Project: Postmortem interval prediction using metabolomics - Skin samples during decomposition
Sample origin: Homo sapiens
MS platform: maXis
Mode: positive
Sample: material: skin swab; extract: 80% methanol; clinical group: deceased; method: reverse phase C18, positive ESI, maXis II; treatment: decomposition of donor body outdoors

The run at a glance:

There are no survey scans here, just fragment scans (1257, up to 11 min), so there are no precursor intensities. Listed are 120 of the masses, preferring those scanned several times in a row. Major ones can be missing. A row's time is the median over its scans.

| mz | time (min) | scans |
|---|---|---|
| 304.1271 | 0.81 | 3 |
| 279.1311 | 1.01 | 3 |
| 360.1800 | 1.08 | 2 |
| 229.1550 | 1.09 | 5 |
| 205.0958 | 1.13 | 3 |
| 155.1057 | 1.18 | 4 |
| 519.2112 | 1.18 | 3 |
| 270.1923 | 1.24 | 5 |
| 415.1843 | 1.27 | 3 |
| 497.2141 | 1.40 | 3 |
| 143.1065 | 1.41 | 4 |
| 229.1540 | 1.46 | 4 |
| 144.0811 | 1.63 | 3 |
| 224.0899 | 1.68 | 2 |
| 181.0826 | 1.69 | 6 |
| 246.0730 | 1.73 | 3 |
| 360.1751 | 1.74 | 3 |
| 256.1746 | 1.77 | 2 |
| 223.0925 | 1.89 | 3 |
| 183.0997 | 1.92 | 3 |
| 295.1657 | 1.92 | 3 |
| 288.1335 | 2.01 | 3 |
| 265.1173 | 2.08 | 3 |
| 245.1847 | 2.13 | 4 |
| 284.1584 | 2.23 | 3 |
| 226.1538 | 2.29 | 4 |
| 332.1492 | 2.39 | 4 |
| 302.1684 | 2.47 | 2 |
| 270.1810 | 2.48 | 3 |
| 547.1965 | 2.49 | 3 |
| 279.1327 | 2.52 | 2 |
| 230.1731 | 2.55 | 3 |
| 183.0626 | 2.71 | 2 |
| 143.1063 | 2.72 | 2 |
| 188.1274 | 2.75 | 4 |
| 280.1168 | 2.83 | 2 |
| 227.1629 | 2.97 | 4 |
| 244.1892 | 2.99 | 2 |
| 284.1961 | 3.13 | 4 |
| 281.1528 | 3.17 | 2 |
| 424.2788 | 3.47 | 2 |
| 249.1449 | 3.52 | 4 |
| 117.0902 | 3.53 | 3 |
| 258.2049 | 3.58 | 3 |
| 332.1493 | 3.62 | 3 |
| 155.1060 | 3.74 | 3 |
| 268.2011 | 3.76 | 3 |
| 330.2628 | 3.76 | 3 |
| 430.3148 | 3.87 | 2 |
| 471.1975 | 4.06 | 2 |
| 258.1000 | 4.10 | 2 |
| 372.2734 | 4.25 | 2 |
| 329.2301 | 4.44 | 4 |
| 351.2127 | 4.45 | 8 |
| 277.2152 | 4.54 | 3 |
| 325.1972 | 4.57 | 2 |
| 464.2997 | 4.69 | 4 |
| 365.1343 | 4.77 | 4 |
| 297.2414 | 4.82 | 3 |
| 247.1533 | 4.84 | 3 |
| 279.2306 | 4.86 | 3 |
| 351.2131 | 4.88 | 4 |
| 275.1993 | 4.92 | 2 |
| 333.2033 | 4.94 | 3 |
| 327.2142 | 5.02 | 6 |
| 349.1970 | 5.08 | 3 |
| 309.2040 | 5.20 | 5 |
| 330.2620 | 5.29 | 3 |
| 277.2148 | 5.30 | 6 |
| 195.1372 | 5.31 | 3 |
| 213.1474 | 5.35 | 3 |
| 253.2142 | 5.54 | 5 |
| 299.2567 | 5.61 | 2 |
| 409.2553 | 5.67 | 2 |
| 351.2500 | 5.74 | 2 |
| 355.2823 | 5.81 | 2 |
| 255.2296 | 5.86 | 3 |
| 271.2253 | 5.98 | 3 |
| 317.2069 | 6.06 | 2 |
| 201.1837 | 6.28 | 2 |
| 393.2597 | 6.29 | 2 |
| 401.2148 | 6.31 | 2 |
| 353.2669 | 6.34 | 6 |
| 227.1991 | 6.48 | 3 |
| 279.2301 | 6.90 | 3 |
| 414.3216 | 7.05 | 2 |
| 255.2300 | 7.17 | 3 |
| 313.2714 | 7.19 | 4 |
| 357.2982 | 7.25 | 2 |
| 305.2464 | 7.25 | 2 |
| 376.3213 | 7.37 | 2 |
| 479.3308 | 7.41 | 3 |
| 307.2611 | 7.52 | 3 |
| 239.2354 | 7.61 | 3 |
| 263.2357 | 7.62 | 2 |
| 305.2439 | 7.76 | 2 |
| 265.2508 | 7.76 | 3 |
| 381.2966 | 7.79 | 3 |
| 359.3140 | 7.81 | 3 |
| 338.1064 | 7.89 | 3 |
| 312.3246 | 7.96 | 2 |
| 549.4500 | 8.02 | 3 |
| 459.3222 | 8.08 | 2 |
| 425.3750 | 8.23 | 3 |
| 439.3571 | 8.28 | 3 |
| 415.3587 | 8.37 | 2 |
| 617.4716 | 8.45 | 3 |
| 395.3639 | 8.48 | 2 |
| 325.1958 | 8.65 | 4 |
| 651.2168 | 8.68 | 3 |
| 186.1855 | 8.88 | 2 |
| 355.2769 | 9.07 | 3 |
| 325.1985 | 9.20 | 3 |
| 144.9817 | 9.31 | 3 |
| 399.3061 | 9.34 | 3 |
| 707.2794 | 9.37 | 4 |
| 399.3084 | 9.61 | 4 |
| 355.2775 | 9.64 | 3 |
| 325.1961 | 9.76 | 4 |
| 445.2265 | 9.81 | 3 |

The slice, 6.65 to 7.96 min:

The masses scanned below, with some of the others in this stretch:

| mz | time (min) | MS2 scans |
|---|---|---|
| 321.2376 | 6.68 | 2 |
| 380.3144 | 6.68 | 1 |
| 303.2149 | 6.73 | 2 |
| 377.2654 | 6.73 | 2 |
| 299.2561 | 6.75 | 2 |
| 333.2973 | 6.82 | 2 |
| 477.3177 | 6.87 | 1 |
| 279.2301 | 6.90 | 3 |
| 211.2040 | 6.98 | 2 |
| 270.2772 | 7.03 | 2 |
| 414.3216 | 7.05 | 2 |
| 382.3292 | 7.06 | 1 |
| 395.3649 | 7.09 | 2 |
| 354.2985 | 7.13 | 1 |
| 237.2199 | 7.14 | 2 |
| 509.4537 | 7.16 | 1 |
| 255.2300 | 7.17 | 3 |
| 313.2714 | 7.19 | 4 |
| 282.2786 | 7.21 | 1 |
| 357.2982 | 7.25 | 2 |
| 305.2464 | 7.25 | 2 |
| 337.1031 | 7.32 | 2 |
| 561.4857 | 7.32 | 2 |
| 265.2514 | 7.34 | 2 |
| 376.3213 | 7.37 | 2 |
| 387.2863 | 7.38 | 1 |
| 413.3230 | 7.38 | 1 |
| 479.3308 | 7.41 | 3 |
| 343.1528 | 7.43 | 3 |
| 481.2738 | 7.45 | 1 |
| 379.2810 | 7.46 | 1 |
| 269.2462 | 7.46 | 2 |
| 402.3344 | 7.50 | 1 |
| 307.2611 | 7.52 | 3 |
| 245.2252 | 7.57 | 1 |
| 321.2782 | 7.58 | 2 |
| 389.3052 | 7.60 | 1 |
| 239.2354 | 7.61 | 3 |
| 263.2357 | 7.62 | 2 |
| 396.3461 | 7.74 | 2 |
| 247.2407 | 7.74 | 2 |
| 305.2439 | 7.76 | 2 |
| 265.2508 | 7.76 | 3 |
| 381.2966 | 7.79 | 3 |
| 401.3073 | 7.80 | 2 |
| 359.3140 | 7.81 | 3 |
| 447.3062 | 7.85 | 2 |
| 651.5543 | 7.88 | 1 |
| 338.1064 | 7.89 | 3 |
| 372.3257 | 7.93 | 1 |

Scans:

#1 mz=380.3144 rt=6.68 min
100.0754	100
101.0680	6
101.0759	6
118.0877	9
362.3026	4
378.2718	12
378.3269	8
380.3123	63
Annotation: Ion C23H42NO3+, likely [M+H]+ of C23H41NO3; structure open.
Fragment ions: 380.3123: C23H42NO3+ precursor; 362.3026: C23H40NO2+; 118.0877: C5H12NO2+; 100.0754: C5H10NO+

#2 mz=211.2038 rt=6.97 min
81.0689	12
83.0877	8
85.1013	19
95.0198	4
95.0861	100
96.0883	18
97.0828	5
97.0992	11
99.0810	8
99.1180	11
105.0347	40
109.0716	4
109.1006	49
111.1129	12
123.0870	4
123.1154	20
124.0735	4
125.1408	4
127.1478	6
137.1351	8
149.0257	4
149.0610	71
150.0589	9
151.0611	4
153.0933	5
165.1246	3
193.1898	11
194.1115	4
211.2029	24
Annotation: The ion is C14H27O+.
Fragment ions: 127.1478: C9H19+; 123.1154: C9H15+; 109.1006: C8H13+; 99.1180: C7H15+; 99.0810: C6H11O+; 95.0861: C7H11+; 85.1013: C6H13+; 81.0689: C6H9+

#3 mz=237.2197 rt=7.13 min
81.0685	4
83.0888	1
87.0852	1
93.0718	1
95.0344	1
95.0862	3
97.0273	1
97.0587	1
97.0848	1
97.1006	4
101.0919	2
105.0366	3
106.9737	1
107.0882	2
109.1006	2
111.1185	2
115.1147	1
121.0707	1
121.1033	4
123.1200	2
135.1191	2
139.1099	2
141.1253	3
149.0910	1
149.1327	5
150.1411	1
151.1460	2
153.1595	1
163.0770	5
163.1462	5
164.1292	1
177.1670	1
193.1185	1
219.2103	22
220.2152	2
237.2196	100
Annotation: The ion is C16H29O+.
Fragment ions: 237.2196: C16H29O+ precursor; 219.2103: C16H27+; 149.1327: C11H17+; 111.1185: C8H15+; 109.1006: C8H13+; 97.1006: C7H13+; 95.0862: C7H11+; 81.0685: C6H9+

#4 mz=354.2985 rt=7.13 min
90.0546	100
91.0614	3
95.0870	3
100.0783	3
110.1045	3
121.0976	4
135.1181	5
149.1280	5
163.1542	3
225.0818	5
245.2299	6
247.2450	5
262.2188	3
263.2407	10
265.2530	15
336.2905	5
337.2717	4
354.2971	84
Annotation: Ion C21H40NO3+, likely [M+H]+ of C21H39NO3; structure open. Likely class: Carboxylic acids and derivatives.
Fragment ions: 354.2971: C21H40NO3+ precursor; 337.2717: C21H37O3+; 336.2905: C21H38NO2+; 265.2530: C18H33O+; 247.2450: C18H31+; 135.1181: C10H15+; 90.0546: C3H8NO2+

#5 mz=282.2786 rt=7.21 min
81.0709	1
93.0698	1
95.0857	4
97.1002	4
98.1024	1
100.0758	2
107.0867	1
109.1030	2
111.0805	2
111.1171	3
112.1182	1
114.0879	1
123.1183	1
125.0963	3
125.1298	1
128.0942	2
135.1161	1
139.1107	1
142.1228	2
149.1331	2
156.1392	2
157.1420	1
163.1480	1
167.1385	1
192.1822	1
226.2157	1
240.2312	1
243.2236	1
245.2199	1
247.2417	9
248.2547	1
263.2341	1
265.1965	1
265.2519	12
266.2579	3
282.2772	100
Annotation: The ion is C18H36NO+.
Fragment ions: 282.2772: C18H36NO+ precursor; 265.2519: C18H33O+; 247.2417: C18H31+; 240.2312: C15H30NO+; 226.2157: C14H28NO+; 156.1392: C9H18NO+; 149.1331: C11H17+; 142.1228: C8H16NO+; 139.1107: C9H15O+; 135.1161: C10H15+; 125.0963: C8H13O+; 123.1183: C9H15+; 111.1171: C8H15+; 111.0805: C7H11O+; 109.1030: C8H13+; 107.0867: C8H11+; 100.0758: C5H10NO+; 97.1002: C7H13+; 95.0857: C7H11+; 93.0698: C7H9+; 81.0709: C6H9+

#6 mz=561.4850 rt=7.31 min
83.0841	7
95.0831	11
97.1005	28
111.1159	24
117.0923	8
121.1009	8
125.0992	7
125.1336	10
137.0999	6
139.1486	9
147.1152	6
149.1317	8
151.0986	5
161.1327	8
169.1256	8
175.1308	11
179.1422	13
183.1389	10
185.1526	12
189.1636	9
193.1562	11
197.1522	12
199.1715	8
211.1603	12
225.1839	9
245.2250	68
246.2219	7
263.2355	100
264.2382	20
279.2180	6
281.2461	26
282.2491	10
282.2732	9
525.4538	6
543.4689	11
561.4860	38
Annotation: The ion is C36H65O4+.
Fragment ions: 561.4860: C36H65O4+ precursor; 281.2461: C18H33O2+; 263.2355: C18H31O+; 245.2250: C18H29+; 225.1839: C14H25O2+; 199.1715: C12H23O2+; 197.1522: C12H21O2+; 189.1636: C14H21+; 185.1526: C11H21O2+; 183.1389: C11H19O2+; 179.1422: C12H19O+; 161.1327: C12H17+; 149.1317: C11H17+; 147.1152: C11H15+; 139.1486: C10H19+; 125.1336: C9H17+; 121.1009: C9H13+; 117.0923: C6H13O2+; 111.1159: C8H15+; 97.1005: C7H13+; 83.0841: C6H11+

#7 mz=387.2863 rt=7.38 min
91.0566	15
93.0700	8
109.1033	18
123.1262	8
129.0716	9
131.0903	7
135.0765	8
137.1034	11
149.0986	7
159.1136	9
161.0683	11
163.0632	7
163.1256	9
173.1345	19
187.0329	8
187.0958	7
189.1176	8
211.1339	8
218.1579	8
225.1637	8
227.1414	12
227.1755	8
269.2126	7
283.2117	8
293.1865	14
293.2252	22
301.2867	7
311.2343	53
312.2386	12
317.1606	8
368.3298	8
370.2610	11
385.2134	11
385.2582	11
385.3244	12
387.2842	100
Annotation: Losses from the precursor: NH3 to 370.2610, C3H2O3 to 301.2867. Formula: undetermined. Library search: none.

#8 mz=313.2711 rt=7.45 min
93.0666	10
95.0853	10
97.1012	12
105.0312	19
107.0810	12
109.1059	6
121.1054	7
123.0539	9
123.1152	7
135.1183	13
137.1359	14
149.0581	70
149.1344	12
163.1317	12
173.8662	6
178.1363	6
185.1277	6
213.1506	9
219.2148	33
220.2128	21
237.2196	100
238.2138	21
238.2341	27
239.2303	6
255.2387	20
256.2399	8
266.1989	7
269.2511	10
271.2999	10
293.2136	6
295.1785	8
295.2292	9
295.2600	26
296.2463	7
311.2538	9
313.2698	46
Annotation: Best ion formula, uncertain: C19H37O3+. A better scan would help confirm this. Much of the strong signal is not assigned to this ion.

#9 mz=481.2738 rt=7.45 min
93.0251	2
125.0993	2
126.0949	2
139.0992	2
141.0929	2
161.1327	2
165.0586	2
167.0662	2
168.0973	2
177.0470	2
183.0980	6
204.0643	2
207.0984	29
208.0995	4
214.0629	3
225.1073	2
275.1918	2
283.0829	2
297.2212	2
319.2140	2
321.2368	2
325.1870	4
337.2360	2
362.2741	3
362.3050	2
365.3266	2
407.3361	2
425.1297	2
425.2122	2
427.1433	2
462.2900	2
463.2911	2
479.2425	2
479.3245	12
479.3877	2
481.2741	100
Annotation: Best ion formula, uncertain: C24H42NaO8+. Another ion of the same compound would help confirm this.
Fragment ions: 481.2741: C24H42NaO8+ precursor; 425.2122: C20H34NaO8+; 325.1870: C14H29O8+; 321.2368: C18H34NaO3+; 319.2140: C16H31O6+; 207.0984: C10H16NaO3+; 183.0980: C8H16NaO3+; 167.0662: C7H12NaO3+; 161.1327: C12H17+

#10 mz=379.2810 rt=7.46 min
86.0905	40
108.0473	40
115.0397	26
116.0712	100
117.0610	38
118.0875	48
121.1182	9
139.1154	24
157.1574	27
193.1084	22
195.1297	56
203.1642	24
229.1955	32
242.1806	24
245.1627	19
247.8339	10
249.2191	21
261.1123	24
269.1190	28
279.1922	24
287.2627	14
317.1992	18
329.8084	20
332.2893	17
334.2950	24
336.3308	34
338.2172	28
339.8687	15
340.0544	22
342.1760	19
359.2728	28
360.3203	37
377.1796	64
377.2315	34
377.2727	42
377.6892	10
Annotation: Low-mass fragments fit 118.0875 C5H12NO2+, 116.0712 C5H10NO2+. Formula: undetermined. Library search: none.

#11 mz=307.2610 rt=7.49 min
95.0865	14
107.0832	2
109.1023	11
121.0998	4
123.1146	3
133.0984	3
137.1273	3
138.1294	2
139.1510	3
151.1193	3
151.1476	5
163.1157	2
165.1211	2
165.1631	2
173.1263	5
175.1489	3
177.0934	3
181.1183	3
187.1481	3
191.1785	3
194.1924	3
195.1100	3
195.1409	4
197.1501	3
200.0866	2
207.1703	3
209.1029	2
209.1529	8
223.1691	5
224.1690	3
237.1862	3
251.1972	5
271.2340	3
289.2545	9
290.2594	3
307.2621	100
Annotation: The ion is C20H35O2+.

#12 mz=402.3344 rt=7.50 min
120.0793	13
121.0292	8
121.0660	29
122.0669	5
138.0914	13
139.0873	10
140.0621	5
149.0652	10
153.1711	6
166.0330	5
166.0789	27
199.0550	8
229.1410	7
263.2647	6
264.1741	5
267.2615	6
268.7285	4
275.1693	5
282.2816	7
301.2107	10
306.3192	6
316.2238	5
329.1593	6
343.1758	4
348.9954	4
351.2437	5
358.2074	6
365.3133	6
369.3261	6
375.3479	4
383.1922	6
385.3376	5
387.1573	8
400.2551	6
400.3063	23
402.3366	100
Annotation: The ion is C26H44NO2+. A better scan would help confirm this.

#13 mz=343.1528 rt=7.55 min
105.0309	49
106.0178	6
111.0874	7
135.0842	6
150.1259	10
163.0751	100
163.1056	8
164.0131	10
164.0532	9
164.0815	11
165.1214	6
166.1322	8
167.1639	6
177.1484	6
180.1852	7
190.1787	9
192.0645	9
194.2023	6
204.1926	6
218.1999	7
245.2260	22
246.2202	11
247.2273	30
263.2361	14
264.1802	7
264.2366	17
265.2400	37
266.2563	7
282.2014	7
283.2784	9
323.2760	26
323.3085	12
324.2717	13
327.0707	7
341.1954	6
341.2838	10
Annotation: [M+H]+ of C20H22O5; probably Di(propylene glycol) dibenzoate, CC(COCC(C)OC(=O)c1ccccc1)OC(=O)c1ccccc1 or a near isomer. Much of the strong signal is not assigned to this ion.

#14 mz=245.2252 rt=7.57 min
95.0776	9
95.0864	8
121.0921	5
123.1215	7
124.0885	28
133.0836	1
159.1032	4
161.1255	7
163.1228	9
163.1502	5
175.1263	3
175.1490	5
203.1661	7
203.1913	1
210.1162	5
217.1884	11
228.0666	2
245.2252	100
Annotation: Best ion formula, uncertain: C18H29+. Another ion of the same compound would help confirm this.

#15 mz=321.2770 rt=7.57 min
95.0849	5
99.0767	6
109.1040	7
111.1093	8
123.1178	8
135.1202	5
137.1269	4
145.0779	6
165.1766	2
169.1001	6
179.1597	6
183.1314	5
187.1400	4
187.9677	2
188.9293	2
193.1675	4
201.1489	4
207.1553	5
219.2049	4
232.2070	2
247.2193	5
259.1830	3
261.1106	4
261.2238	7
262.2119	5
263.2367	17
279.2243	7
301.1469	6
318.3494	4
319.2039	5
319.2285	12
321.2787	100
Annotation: Best ion formula, uncertain: C21H37O2+. Another ion of the same compound would help confirm this.

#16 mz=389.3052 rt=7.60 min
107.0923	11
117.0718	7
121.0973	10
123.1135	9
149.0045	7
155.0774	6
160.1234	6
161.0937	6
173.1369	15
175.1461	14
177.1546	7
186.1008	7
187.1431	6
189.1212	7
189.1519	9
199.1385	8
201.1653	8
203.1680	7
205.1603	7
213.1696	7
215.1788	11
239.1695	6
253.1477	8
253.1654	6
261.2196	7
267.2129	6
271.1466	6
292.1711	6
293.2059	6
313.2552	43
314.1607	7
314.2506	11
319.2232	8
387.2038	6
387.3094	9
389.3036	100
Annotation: Best ion formula, uncertain: C25H41O3+.

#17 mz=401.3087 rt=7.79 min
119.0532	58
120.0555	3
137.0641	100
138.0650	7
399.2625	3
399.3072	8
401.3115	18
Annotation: Formula candidates: C23H45O3S+ 0.11. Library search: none.

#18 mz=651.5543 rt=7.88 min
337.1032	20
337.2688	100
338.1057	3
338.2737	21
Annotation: Ion C38H76NaO6+, likely [2M+Na]+ of C19H38O3; structure open. Another ion of the same compound would help confirm this.
Fragment ions: 337.2688: C19H38NaO3+

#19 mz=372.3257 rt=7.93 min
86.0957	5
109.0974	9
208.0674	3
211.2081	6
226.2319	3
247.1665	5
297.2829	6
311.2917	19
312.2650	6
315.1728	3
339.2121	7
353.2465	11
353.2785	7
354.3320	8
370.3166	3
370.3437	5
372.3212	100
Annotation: Best ion formula, uncertain: C23H43NNaO+. Another ion of the same compound would help confirm this.

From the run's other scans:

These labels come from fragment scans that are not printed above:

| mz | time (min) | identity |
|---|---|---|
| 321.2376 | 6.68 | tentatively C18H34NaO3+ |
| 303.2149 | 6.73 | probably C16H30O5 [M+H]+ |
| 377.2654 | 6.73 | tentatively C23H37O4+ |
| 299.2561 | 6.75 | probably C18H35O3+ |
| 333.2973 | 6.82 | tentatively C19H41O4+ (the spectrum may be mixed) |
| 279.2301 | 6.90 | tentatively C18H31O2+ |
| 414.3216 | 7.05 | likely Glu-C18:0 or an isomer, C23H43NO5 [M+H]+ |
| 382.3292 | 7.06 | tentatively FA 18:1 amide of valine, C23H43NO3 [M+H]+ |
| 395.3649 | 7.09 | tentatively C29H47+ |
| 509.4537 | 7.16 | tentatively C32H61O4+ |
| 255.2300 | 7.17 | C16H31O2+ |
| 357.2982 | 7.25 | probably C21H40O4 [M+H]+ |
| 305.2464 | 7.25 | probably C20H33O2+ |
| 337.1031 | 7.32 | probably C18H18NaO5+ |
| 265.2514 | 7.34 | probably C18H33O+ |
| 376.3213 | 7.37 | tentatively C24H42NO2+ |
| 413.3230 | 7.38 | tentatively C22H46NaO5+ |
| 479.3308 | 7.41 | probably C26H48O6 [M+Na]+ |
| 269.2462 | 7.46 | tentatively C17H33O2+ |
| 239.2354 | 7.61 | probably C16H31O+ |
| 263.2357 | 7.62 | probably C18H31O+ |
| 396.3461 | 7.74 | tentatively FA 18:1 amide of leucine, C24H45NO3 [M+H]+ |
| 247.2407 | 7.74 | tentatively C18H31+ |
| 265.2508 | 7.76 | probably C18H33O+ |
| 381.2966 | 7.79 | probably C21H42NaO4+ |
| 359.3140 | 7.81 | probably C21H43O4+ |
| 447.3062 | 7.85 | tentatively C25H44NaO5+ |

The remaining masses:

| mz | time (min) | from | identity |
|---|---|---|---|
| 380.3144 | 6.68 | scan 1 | probably C23H41NO3 [M+H]+ |
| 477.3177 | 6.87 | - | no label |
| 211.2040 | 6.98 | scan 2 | C14H27O+ |
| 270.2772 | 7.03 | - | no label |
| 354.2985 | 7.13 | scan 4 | probably C21H39NO3 [M+H]+ |
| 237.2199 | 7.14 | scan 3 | C16H29O+ |
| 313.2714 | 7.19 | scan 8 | tentatively C19H37O3+ (the spectrum may be mixed) |
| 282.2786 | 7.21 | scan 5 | C18H36NO+ |
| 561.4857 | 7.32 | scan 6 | C36H65O4+ |
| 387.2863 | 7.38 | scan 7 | no label |
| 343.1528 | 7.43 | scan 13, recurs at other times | likely Di(propylene glycol) dibenzoate or an isomer, C20H22O5 [M+H]+ (the spectrum may be mixed), usually a lab contaminant (perhaps background, or a peak's tail) |
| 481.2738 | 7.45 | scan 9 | tentatively C24H42NaO8+ |
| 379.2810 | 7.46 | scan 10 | no label |
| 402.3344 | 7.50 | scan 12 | probably C26H44NO2+ |
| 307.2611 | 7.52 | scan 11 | probably C20H35O2+ |
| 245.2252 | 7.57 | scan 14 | tentatively C18H29+ |
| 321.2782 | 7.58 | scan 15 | tentatively C21H37O2+ |
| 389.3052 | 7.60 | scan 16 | tentatively C25H41O3+ |
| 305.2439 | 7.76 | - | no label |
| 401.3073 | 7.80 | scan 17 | no label |
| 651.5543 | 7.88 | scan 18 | probably C19H38O3 [2M+Na]+ |
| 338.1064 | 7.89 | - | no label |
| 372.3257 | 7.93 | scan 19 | tentatively C23H43NNaO+ |